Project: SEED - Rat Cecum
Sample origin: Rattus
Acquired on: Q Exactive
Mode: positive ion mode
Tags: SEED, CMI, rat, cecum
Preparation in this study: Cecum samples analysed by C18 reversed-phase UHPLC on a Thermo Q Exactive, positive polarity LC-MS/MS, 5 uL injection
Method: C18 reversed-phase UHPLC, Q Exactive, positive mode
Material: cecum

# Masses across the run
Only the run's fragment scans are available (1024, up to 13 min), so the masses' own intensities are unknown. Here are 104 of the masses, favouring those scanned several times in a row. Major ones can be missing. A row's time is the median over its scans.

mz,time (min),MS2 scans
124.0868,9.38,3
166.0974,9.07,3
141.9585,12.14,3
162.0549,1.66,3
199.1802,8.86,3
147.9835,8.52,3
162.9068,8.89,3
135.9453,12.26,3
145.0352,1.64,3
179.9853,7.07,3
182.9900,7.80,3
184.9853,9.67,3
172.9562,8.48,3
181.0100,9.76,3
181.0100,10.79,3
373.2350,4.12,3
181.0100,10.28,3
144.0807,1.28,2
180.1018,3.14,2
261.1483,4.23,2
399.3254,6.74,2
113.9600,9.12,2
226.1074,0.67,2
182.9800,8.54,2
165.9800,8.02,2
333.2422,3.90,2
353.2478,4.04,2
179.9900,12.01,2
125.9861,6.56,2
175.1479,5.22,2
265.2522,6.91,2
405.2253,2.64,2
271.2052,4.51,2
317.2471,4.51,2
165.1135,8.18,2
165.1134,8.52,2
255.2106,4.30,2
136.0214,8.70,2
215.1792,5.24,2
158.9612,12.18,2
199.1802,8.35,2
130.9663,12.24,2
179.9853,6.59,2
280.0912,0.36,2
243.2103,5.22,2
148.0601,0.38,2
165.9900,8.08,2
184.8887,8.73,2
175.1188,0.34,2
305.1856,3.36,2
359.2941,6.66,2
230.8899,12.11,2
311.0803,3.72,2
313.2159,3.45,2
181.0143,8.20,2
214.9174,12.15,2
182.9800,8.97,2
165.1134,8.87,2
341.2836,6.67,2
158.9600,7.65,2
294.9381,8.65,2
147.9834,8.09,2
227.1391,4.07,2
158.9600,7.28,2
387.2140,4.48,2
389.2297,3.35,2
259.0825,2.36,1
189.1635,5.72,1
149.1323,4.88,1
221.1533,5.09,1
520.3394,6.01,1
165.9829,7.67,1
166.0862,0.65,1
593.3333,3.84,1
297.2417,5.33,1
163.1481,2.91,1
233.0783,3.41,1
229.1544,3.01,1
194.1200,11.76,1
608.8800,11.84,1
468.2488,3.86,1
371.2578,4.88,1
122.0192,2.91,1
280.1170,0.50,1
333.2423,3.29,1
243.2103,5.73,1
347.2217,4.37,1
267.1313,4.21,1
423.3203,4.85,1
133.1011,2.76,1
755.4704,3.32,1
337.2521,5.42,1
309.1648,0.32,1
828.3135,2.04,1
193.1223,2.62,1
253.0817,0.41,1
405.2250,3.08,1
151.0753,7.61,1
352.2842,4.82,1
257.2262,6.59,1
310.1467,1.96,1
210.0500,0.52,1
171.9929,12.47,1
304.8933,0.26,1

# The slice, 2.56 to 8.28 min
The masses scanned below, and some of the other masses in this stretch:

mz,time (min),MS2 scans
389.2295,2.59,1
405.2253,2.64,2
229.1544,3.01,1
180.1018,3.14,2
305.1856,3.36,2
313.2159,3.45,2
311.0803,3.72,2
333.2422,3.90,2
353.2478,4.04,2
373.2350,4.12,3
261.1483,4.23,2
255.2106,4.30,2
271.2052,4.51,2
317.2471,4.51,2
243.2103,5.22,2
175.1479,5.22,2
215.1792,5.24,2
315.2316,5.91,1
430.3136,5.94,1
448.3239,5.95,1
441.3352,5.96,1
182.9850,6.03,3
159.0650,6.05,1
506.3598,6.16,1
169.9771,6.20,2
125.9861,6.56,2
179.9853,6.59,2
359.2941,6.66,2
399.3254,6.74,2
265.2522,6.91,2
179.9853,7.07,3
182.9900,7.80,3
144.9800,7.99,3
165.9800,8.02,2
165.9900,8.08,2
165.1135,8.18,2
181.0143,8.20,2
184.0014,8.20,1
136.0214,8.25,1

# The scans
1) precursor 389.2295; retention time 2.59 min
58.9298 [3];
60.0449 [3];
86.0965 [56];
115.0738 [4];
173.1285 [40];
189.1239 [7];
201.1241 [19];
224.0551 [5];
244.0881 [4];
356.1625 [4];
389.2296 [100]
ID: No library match. No formula scored well. Small ions: 173.1285 C8H17N2O2+, 86.0965 C5H12N+, 60.0449 C2H6NO+.

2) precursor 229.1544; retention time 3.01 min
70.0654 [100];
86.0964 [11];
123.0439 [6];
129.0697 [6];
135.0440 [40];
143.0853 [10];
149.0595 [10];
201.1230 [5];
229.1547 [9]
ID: Likely formula C11H20N2O3 ([M+H]+, ion C11H21N2O3+). A better scan would help confirm this.
Peaks:
229.1547 = C11H21N2O3+ precursor
201.1230 = C9H17N2O3+ loss of C2H4
129.0697 = C10H9+
123.0439 = C7H7O2+
86.0964 = C5H12N+ loss of C6H9NO3
70.0654 = C4H8N+ loss of C7H13NO3

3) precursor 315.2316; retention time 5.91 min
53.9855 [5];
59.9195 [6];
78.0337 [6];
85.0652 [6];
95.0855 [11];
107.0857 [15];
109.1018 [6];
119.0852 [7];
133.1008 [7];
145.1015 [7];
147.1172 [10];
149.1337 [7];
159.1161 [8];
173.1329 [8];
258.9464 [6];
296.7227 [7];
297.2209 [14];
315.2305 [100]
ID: Likely formula C21H30O2 ([M+H]+, ion C21H31O2+).
Peaks:
315.2305 = C21H31O2+ precursor
297.2209 = C21H29O+ loss of H2O
173.1329 = C13H17+ loss of C8H14O2
159.1161 = C12H15+ loss of C9H16O2
147.1172 = C11H15+ loss of C10H16O2
145.1015 = C11H13+ loss of C10H18O2
133.1008 = C10H13+ loss of C11H18O2
119.0852 = C9H11+ loss of C12H20O2
109.1018 = C8H13+
107.0857 = C8H11+
95.0855 = C7H11+
85.0652 = C5H9O+
Possible structures (probability):
16-Dehydropregnenolone, CC(=O)C1=CCC2C3CC=C4CC(O)CCC4(C)C3CCC12C as [M+H]+: 0.22
21-Hydroxypregnenolone, CC12CCC(O)CC1=CCC1C2CCC2(C)C(C(=O)CO)CCC12 as [M+H-H2O]+: 0.12
5beta-pregn-11-ene-3,20-dione, CC(=O)C1CCC2C3CCC4CC(=O)CCC4(C)C3C=CC12C as [M+H]+: 0.10
CC(=O)C1CCC2C3CCC4=CC(O)C=CC4(C)C3CCC12C as [M+H]+: 0.04
other: 0.52

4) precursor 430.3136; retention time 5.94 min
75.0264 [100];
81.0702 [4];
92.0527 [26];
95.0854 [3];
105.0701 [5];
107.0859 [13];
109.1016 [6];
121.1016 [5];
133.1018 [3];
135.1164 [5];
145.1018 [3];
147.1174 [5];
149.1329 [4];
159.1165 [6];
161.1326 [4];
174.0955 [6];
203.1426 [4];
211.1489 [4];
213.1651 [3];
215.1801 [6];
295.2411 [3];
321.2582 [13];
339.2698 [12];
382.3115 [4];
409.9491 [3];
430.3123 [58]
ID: Likely formula C27H47NO3S ([M+H-2H2O]+, ion C27H44NOS+).
Peaks:
430.3123 = C27H44NOS+ precursor
382.3115 = C26H40NO+ loss of CH4S
321.2582 = C24H33+
215.1801 = C16H23+
174.0955 = C8H16NOS+
161.1326 = C12H17+
159.1165 = C12H15+
147.1174 = C11H15+
135.1164 = C10H15+
121.1016 = C9H13+
109.1016 = C8H13+
107.0859 = C8H11+
105.0701 = C8H9+
92.0527 = C3H10NS+
81.0702 = C6H9+
75.0264 = C3H7S+
Possible structures for C27H47NO3S [M+H-2H2O]+ (probability):
CSCCNC(=O)CCC(C)C1CCC2C3C(O)CC4CC(O)CCC4(C)C3CCC12C: 0.24
CSCCNC(=O)CCC(C)C1CCC2C3CC(O)C4CC(O)CCC4(C)C3CCC12C (in silico): 0.11
CSCCNC(=O)CCC(C)C1CCC2C3CCC4CC(O)CCC4(C)C3CC(O)C12C: 0.04
other: 0.61

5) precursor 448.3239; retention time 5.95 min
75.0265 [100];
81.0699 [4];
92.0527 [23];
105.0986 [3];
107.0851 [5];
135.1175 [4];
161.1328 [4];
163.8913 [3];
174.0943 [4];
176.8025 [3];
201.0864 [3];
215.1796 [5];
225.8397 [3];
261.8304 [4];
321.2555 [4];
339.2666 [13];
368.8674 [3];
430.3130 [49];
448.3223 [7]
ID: Comes out with scan 4, and together they fit one molecule, C27H47NO3S, as [M+H-2H2O]+ there and [M+H-H2O]+ here. That would make the ion C27H46NO2S+.
Peaks:
448.3223 = C27H46NO2S+ precursor
430.3130 = C27H44NOS+ loss of H2O
215.1796 = C16H23+
107.0851 = C8H11+
92.0527 = C3H10NS+
81.0699 = C6H9+
75.0265 = C3H7S+
Possible structures for C27H47NO3S [M+H-H2O]+ (probability):
CSCCNC(=O)CCC(C)C1CCC2C3C(O)CC4CC(O)CCC4(C)C3CCC12C: 0.41
CSCCNC(=O)CCC(C)C1CCC2C3CCC4CC(O)CCC4(C)C3CC(O)C12C: 0.05
other: 0.54

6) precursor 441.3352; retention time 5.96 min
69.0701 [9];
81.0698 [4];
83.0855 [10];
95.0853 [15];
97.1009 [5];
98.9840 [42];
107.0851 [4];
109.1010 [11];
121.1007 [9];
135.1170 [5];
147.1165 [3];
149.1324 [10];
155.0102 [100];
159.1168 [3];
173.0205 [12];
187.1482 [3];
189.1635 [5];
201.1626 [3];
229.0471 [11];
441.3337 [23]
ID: Ion formula probably C29H45O3+. A better scan would help confirm this. Much of the strong signal is not assigned to this ion.

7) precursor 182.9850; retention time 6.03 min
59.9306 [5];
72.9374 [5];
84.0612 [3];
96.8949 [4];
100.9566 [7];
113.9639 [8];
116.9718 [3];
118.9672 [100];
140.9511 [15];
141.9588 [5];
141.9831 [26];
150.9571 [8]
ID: Reads as inorganic or metal-containing ion.

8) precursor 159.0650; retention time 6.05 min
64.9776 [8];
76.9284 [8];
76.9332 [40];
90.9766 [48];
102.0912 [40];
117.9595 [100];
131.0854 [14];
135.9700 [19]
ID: Reads as inorganic or metal-containing ion.

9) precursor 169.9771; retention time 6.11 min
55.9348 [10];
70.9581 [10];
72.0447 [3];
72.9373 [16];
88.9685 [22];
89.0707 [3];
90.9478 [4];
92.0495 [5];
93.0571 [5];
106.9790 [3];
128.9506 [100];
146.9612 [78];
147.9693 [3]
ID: Reads as inorganic or metal-containing ion.

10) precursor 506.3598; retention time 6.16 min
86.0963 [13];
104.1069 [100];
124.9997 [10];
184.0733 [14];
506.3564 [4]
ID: Probably LPC O-18:2, C26H52NO6P, as [M+H]+.
Peaks:
506.3564 = C26H53NO6P+ precursor
184.0733 = C5H15NO4P+
124.9997 = C2H6O4P+
104.1069 = C5H14NO+
86.0963 = C5H12N+

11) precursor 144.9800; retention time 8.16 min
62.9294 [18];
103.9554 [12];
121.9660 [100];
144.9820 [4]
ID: Reads as inorganic or metal-containing ion. A better scan would help confirm this.

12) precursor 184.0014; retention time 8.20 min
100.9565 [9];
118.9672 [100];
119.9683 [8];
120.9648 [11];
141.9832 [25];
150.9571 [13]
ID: Reads as inorganic or metal-containing ion.

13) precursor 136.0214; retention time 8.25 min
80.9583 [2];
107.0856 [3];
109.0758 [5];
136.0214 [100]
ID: Ion formula probably C7H6NS+.

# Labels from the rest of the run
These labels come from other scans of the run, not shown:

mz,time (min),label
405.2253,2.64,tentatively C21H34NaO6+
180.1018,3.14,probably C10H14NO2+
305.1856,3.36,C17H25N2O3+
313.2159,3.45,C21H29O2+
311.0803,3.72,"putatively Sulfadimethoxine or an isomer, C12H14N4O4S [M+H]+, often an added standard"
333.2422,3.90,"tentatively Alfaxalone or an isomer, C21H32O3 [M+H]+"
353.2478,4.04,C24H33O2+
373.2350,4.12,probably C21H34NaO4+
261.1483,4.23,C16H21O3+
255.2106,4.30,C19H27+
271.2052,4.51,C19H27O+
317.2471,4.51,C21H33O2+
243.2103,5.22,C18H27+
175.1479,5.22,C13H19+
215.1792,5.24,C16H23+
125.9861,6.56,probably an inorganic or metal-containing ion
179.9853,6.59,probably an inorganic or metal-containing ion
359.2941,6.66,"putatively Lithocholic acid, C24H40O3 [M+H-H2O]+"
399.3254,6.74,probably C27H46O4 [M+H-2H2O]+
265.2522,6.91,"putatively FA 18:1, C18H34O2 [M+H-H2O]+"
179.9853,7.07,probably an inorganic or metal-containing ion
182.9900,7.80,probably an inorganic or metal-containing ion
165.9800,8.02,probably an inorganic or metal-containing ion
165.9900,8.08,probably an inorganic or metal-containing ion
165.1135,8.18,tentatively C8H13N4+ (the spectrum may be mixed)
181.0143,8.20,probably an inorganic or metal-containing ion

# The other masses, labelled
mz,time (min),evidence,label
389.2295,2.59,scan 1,not assigned
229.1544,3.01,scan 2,probably C11H20N2O3 [M+H]+
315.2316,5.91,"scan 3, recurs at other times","probably C21H30O2 [M+H]+ (perhaps background, or a peak's tail)"
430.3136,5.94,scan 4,probably C27H47NO3S [M+H-2H2O]+
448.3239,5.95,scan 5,tentatively C27H46NO2S+
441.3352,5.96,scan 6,tentatively C29H45O3+ (the spectrum may be mixed)
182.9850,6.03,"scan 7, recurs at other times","probably an inorganic or metal-containing ion (perhaps background, or a peak's tail)"
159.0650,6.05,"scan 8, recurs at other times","probably an inorganic or metal-containing ion (perhaps background, or a peak's tail)"
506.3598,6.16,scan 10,"likely LPC O-18:2, C26H52NO6P [M+H]+"
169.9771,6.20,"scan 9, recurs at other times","probably an inorganic or metal-containing ion (perhaps background, or a peak's tail)"
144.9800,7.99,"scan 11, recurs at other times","probably an inorganic or metal-containing ion (perhaps background, or a peak's tail)"
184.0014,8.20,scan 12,probably an inorganic or metal-containing ion
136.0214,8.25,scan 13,tentatively C7H6NS+